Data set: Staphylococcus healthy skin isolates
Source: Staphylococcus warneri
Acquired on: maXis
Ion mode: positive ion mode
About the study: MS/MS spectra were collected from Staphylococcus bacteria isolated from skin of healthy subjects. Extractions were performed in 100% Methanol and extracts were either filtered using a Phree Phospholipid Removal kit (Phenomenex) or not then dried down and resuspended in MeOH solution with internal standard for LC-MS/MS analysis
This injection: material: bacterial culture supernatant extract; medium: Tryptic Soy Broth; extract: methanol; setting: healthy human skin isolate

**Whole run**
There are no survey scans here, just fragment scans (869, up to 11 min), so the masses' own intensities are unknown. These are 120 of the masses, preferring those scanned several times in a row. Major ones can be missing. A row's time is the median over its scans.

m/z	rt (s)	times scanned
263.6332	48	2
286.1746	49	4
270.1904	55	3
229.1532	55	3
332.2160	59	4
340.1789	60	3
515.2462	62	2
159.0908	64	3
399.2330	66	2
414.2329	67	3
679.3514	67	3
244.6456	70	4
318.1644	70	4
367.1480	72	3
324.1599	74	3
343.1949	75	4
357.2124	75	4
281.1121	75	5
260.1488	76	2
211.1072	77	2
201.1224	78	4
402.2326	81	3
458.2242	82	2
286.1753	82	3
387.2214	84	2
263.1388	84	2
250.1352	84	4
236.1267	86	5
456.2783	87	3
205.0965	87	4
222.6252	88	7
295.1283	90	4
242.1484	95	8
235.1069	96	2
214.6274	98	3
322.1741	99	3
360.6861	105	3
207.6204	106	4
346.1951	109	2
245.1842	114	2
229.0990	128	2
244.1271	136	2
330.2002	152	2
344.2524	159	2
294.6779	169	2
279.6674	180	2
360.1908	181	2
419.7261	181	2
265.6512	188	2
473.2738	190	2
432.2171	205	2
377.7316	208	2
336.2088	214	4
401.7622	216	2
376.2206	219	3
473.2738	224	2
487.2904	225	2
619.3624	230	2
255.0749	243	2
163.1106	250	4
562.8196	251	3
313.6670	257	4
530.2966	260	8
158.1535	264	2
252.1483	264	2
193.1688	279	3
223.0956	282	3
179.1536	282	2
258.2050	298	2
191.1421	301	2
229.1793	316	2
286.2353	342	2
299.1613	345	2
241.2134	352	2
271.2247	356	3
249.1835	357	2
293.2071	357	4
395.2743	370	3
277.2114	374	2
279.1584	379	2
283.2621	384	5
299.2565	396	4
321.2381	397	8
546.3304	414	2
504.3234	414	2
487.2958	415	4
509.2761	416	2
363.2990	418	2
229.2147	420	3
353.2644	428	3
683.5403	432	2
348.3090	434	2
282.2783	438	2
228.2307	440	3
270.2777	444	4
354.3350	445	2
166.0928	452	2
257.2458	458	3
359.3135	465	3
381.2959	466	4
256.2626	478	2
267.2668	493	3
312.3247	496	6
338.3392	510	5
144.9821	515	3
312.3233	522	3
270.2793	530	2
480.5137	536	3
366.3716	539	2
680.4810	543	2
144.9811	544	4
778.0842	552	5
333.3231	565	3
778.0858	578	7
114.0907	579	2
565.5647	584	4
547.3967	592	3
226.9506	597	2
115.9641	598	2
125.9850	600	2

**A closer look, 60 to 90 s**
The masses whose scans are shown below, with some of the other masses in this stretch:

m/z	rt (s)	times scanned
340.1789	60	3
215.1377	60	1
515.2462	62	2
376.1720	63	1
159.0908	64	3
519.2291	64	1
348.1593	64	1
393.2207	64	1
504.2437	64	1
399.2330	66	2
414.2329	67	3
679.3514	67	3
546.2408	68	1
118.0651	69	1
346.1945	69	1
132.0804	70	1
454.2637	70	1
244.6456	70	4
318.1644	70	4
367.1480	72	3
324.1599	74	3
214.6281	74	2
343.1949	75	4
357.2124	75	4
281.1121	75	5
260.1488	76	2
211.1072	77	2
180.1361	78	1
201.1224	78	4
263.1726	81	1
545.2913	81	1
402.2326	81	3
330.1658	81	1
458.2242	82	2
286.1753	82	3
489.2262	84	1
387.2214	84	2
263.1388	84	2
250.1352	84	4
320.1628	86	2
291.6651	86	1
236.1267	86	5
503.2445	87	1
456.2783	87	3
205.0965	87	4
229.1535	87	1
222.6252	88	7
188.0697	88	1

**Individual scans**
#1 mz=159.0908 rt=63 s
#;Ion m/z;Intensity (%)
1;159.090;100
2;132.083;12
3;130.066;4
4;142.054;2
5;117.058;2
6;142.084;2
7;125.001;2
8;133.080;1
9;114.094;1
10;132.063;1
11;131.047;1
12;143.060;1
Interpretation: Composition C10H11N2+; not identified further. A better scan would help confirm this.

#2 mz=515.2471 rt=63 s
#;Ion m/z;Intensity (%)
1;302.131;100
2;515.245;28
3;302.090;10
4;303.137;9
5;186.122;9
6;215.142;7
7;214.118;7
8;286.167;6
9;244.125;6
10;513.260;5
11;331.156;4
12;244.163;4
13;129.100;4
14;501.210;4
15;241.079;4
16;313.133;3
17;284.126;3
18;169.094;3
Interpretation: Ion C21H35N6O9+, likely [M+H]+ of C21H34N6O9; structure open. Confidence 0.89.
Possible structures for C21H34N6O9 [M+H]+ (probability): CC(C)C(NC(=O)C(N)CC(N)=O)C(=O)N1CCCC1C(=O)NCC(=O)NC(CCC(=O)O)C(=O)O (in silico) 0.13 | not listed 0.87
Fragment ions: m/z 214.118 C9H16N3O3+ | m/z 215.142 C15H19O+ | m/z 244.125 C5H18N5O6+ | m/z 244.163 C11H22N3O3+ | m/z 302.090 C12H16NO8+ | m/z 515.245 precursor

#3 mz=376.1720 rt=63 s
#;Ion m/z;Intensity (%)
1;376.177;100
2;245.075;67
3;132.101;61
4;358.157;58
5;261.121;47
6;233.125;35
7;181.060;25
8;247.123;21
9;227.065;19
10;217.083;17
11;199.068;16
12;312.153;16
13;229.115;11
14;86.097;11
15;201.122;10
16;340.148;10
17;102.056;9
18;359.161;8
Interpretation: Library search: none. Formula: undetermined. Losses from the precursor: 2 H2O to 340.148. Low-mass fragments fit 102.056 C4H8NO2+, 86.097 C5H12N+. Often a marker: 86.097 (leucine or isoleucine immonium); isomers are possible.

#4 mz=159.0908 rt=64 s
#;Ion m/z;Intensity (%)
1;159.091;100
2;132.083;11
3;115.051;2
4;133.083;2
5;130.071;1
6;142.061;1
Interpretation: Ion C10H11N2+, likely [M+H]+ of C10H10N2; structure open.

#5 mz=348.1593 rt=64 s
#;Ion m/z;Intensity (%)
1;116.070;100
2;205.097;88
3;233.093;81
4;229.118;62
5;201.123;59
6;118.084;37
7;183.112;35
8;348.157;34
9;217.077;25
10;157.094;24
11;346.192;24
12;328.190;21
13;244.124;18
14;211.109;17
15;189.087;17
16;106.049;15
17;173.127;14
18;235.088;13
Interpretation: Tentative composition C14H26N3O5S+. Confidence 0.59.
Possible structures for C14H25N3O5S [M+H]+ (probability): Thr-Met-Pro, CSCCC(NC(=O)C(N)C(C)O)C(=O)N1CCCC1C(=O)O 0.14 | not listed 0.86
Fragment ions: m/z 106.049 C3H8NO3+ | m/z 116.070 C5H10NO2+ | m/z 173.127 C8H17N2O2+ | m/z 183.112 C9H15N2O2+ | m/z 189.087 C7H13N2O4+ | m/z 201.123 C9H17N2O3+ | m/z 205.097 C11H13N2O2+ | m/z 229.118 C10H17N2O4+ | m/z 235.088 C12H15N2OS+ | m/z 348.157 precursor

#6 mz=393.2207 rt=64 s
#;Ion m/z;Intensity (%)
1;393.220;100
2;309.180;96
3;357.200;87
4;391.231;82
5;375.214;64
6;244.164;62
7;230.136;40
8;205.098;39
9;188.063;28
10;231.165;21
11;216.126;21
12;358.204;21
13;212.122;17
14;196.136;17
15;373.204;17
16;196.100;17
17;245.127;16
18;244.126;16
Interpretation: Tentative composition C17H33N2O8+. A better scan would help confirm this. Confidence 0.87.
Fragment ions: m/z 205.098 C11H13N2O2+ | m/z 230.136 C11H20NO4+ | m/z 245.127 C14H17N2O2+ | m/z 309.180 C16H25N2O4+ | m/z 357.200 C17H29N2O6+ | m/z 375.214 C17H31N2O7+ | m/z 393.220 precursor

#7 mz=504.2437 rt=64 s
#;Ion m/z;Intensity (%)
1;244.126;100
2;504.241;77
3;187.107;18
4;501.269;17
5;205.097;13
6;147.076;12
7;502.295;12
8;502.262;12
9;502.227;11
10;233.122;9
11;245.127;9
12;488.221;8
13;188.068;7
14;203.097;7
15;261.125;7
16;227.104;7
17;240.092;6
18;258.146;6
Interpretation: Ion C24H34N5O7+, likely [M+H]+ of C24H33N5O7; structure open. A better scan would help confirm this. Confidence 0.89.
Possible structures for C24H33N5O7 [M+H]+ (probability): NC(=O)CCC(NC(=O)C1CCCN1C(=O)C(Cc1ccc(O)cc1)NC(=O)C1CCCN1)C(=O)O (in silico) 0.13 | not listed 0.87
Fragment ions: m/z 147.076 C5H11N2O3+ | m/z 187.107 C8H15N2O3+ | m/z 205.097 C11H13N2O2+ | m/z 227.104 C10H15N2O4+ | m/z 233.122 C8H17N4O4+ | m/z 240.092 C5H14N5O6+ | m/z 244.126 C5H18N5O6+ | m/z 504.241 precursor

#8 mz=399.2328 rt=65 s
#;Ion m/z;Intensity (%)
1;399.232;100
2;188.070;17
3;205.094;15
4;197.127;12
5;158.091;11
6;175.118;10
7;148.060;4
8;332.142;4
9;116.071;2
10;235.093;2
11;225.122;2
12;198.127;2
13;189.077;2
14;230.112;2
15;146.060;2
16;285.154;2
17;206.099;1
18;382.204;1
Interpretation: Tentative composition C17H31N6O5+. Confidence 0.51.
Fragment ions: m/z 116.071 C5H10NO2+ | m/z 146.060 C9H8NO+ | m/z 148.060 C5H10NO4+ | m/z 158.091 C6H12N3O2+ | m/z 175.118 C6H15N4O2+ | m/z 188.070 C11H10NO2+ | m/z 225.122 C11H17N2O3+ | m/z 230.112 C9H16N3O4+ | m/z 285.154 C12H21N4O4+ | m/z 382.204 C17H28N5O5+ | m/z 399.232 precursor

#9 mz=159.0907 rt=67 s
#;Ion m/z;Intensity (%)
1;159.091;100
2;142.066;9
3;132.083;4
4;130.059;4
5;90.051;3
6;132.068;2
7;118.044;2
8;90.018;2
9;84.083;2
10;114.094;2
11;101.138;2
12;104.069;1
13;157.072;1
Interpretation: Composition C10H11N2+; not identified further. A better scan would help confirm this.

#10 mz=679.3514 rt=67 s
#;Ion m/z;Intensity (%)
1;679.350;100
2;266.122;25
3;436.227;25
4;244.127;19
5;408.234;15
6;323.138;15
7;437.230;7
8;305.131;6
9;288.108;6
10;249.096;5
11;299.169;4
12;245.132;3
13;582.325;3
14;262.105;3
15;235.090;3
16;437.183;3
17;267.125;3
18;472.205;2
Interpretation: Tentative composition C29H47N10O9+. Confidence 0.65.
Possible structures for C29H46N10O9 [M+H]+ (probability): CC(C)CC(NC(=O)CNC(=O)C(CCC(N)=O)NC(=O)C(N)Cc1cnc[nH]1)C(=O)N1CCCC1C(=O)NC(CCC(N)=O)C(=O)O 0.38 | not listed 0.62
Fragment ions: m/z 582.325 C26H44N7O8+ | m/z 679.350 precursor

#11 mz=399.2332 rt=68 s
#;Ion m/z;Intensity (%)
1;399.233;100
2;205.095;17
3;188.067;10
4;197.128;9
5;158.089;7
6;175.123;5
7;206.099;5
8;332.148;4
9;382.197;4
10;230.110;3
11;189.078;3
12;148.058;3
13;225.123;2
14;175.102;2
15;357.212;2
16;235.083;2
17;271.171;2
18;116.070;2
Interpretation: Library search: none. Formula: undetermined. Low-mass fragments fit 116.070 C5H10NO2+.

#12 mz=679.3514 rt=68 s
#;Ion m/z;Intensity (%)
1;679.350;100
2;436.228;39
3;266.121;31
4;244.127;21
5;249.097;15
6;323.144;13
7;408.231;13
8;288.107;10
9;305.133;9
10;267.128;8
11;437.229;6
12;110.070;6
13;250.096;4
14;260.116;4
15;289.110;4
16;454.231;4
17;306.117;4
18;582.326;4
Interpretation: Ion C29H47N10O9+, likely [M+H]+ of C29H46N10O9; structure open. Confidence 0.85. Class: Polypeptides. A better scan would help confirm this.
Possible structures for C29H46N10O9 [M+H]+ (probability): CC(C)CC(NC(=O)CNC(=O)C(CCC(N)=O)NC(=O)C(N)Cc1cnc[nH]1)C(=O)N1CCCC1C(=O)NC(CCC(N)=O)C(=O)O 0.12 | CCC(C)C(NC(=O)CNC(=O)C(CCC(N)=O)NC(=O)C(N)Cc1cnc[nH]1)C(=O)N1CCCC1C(=O)NC(CCC(N)=O)C(=O)O (in silico) 0.03 | not listed 0.85
Fragment ions: m/z 110.070 C5H8N3+ | m/z 250.096 C15H12N3O+ | m/z 582.326 C26H44N7O8+

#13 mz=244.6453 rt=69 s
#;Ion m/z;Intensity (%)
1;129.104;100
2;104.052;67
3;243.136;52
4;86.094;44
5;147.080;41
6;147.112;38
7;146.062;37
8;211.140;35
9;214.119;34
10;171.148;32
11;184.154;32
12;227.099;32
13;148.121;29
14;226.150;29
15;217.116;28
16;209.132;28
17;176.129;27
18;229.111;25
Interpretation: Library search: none. Formula: undetermined.

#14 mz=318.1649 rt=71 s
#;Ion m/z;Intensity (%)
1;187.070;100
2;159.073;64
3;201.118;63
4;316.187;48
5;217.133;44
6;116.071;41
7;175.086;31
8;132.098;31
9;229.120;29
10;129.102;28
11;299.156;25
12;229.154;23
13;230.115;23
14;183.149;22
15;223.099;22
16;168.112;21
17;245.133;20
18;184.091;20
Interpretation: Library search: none. Formula: undetermined. Low-mass fragments fit 116.071 C5H10NO2+.

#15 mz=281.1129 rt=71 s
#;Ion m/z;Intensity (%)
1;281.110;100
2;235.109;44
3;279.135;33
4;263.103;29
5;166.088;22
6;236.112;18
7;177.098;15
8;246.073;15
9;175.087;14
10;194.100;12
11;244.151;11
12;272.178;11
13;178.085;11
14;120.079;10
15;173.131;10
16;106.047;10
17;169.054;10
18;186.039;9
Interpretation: [M+H]+ of C13H16N2O5; a weak lead is Asp-Phe, NC(CC(=O)O)C(=O)NC(Cc1ccccc1)C(=O)O or something close to it.

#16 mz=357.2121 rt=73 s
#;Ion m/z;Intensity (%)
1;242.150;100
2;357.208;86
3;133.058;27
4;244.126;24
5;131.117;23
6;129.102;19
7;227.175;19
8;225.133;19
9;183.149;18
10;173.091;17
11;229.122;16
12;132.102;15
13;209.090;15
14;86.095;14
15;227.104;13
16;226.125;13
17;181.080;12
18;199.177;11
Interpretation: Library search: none. Ranked ion formulas (unconfirmed): C16H29N4O5+, score 0.42. Low-mass fragments fit 86.095 C5H12N+.

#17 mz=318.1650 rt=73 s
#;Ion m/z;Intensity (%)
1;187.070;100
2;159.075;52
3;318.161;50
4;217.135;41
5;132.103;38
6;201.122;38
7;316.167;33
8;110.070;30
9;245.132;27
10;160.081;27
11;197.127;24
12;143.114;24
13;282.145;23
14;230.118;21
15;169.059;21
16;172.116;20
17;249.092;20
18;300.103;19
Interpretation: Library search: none. Formula: undetermined. Losses from the precursor: 2 H2O to 282.145.

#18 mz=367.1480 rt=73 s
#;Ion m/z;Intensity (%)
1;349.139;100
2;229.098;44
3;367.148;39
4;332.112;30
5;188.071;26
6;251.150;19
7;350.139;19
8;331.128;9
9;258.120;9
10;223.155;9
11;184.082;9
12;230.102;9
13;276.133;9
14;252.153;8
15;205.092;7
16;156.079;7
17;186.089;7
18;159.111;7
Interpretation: Ion C17H23N2O7+, likely [M+H]+ of C17H22N2O7; structure open. A better scan would help confirm this. Confidence 0.92.
Fragment ions: m/z 184.082 C5H14NO6+ | m/z 186.089 C12H12NO+ | m/z 188.071 C11H10NO2+ | m/z 229.098 C13H13N2O2+ | m/z 331.128 C17H19N2O5+ | m/z 332.112 C17H18NO6+ | m/z 349.139 C17H21N2O6+ | m/z 367.148 precursor

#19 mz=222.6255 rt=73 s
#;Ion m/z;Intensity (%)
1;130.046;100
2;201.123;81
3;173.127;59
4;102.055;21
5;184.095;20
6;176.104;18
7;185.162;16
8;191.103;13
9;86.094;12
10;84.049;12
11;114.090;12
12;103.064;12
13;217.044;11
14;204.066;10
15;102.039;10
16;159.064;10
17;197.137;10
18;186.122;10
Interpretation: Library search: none. Formula: undetermined.

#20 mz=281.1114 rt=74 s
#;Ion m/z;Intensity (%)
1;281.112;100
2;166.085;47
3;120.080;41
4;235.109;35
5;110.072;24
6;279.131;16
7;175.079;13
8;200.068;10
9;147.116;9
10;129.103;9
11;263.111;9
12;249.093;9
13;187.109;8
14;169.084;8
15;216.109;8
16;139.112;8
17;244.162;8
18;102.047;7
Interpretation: [M+H]+ of C13H16N2O5; a weak lead is Asp-Phe, NC(CC(=O)O)C(=O)NC(Cc1ccccc1)C(=O)O or something close to it. Confidence 0.58.
Fragment ions: m/z 120.080 C8H10N+ | m/z 129.103 C6H13N2O+ | m/z 139.112 C9H15O+ | m/z 147.116 C11H15+ | m/z 166.085 C9H12NO2+ | m/z 169.084 C9H13O3+ | m/z 200.068 C12H10NO2+ | m/z 235.109 C12H15N2O3+ | m/z 281.112 precursor

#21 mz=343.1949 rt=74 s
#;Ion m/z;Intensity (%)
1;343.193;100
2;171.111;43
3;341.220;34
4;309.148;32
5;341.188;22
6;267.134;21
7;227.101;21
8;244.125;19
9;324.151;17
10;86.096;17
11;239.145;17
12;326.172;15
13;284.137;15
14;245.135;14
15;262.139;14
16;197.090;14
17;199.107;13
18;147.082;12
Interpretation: Tentative composition C15H27N4O5+. A better scan would help confirm this. Confidence 0.61.
Fragment ions: m/z 86.096 C5H12N+ | m/z 147.082 C10H11O+ | m/z 171.111 C8H15N2O2+ | m/z 199.107 C9H15N2O3+ | m/z 227.101 C10H15N2O4+ | m/z 262.139 C10H20N3O5+ | m/z 267.134 C13H19N2O4+ | m/z 326.172 C15H24N3O5+

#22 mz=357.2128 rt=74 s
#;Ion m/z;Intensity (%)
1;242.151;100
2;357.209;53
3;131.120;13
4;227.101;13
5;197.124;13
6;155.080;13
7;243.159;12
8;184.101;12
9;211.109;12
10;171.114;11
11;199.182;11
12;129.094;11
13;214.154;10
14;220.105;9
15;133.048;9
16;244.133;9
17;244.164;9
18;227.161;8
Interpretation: Tentative composition C16H29N4O5+. Confidence 0.58.
Possible structures for C16H28N4O5 [M+H]+ (probability): Leu-Gln-Pro, CC(C)CC(N)C(=O)NC(CCC(N)=O)C(=O)N1CCCC1C(=O)O 0.38 | Ile-Gln-Pro, CCC(C)C(N)C(=O)NC(CCC(N)=O)C(=O)N1CCCC1C(=O)O 0.09 | not listed 0.53
Fragment ions: m/z 133.048 C5H9O4+ | m/z 155.080 C7H11N2O2+ | m/z 171.114 C8H15N2O2+ | m/z 197.124 C5H17N4O4+ | m/z 199.182 C11H23N2O+ | m/z 214.154 C10H20N3O2+ | m/z 227.101 C10H15N2O4+ | m/z 242.151 C11H20N3O3+ | m/z 244.133 C15H18NO2+ | m/z 244.164 C11H22N3O3+ | m/z 357.209 precursor

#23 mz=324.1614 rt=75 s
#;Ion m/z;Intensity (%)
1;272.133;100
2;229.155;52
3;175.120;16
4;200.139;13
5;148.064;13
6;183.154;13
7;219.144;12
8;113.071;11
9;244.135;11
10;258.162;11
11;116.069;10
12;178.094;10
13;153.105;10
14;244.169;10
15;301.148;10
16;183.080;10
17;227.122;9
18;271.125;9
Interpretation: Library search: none. Formula: undetermined. Low-mass fragments fit 116.069 C5H10NO2+.

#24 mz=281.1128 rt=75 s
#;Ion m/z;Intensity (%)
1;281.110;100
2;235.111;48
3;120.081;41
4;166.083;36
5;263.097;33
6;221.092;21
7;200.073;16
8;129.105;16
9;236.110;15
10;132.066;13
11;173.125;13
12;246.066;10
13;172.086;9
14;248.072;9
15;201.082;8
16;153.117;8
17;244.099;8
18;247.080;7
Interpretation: Composition C13H17N2O5+; not identified further.

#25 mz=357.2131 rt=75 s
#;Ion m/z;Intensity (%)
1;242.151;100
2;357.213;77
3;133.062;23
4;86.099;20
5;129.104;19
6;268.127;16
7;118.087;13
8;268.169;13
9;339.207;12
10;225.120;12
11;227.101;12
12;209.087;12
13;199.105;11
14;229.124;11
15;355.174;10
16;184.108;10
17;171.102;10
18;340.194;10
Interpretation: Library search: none. Formula: undetermined. Low-mass fragments fit 118.087 C5H12NO2+.

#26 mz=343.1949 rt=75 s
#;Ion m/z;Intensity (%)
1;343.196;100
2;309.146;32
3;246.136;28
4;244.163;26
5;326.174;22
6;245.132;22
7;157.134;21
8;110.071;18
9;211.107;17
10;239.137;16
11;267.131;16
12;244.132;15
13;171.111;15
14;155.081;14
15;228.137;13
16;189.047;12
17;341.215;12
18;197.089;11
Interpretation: Tentative composition C15H27N4O5+. A better scan would help confirm this. Confidence 0.61.
Fragment ions: m/z 110.071 C5H8N3+ | m/z 155.081 C7H11N2O2+ | m/z 157.134 C8H17N2O+ | m/z 171.111 C8H15N2O2+ | m/z 197.089 C4H13N4O5+ | m/z 211.107 C10H15N2O3+ | m/z 244.163 C11H22N3O3+ | m/z 267.131 C13H19N2O4+ | m/z 326.174 C15H24N3O5+ | m/z 343.196 precursor

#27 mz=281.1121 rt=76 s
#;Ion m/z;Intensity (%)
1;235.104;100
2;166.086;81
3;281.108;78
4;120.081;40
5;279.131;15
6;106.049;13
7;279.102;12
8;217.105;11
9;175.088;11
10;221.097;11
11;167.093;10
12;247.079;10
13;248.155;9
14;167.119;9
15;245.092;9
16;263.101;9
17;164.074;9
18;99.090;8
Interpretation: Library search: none. Formula: undetermined. Low-mass fragments fit 106.049 C3H8NO3+, 99.090 C5H11N2+.

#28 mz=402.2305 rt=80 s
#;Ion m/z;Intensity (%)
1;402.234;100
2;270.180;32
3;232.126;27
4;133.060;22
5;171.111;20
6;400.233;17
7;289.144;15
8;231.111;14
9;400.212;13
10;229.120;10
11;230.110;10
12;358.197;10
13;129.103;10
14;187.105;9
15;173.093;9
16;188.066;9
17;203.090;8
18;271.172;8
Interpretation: Tentative composition C17H32N5O6+. A better scan would help confirm this. Confidence 0.64.
Fragment ions: m/z 129.103 C6H13N2O+ | m/z 133.060 C4H9N2O3+ | m/z 173.093 C7H13N2O3+ | m/z 188.066 C6H10N3O4+ | m/z 232.126 C9H18N3O4+ | m/z 270.180 C13H24N3O3+ | m/z 358.197 C16H28N3O6+ | m/z 402.234 precursor

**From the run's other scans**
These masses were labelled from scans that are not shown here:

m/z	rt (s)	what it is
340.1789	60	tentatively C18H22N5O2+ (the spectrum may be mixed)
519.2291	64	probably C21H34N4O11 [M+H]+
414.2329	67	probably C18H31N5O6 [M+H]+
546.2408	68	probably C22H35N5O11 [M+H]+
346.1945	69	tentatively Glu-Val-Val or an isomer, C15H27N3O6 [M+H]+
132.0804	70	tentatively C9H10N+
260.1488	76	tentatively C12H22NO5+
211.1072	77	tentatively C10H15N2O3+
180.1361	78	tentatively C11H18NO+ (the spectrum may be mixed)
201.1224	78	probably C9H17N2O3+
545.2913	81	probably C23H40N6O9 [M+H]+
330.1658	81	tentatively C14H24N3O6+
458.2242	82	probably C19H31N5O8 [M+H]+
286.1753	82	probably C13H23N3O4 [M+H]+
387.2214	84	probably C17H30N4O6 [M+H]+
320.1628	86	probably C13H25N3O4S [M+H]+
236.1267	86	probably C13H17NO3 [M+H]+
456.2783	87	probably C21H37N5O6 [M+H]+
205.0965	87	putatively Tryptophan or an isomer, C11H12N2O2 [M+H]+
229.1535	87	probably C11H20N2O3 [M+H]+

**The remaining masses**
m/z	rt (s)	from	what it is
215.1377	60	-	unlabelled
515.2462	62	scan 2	probably C21H34N6O9 [M+H]+
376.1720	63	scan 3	unlabelled
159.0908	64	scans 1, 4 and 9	probably C10H10N2 [M+H]+
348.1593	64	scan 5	tentatively C14H26N3O5S+
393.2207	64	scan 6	tentatively C17H33N2O8+
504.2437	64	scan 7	probably C24H33N5O7 [M+H]+
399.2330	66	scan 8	tentatively C17H31N6O5+
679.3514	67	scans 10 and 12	probably C29H46N10O9 [M+H]+
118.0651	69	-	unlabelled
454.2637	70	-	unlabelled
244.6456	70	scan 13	unlabelled
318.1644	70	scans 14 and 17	unlabelled
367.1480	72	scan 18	probably C17H22N2O7 [M+H]+
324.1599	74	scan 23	unlabelled
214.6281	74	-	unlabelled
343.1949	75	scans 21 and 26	tentatively C15H27N4O5+
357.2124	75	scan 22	tentatively C16H29N4O5+
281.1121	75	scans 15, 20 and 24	tentatively Asp-Phe or an isomer, C13H16N2O5 [M+H]+
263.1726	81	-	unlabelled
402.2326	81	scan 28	tentatively C17H32N5O6+
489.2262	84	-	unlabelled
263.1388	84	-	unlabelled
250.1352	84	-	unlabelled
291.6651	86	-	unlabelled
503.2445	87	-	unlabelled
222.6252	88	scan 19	unlabelled
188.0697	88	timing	probably [M+H-NH3]+ of the molecule that gives 205.0965 (putatively Tryptophan or an isomer)

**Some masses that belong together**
- At 87 s, 2 masses probably come from one molecule, putatively Tryptophan or an isomer (C11H12N2O2): 205.0965 [M+H]+ and 188.0697 [M+H-NH3]+.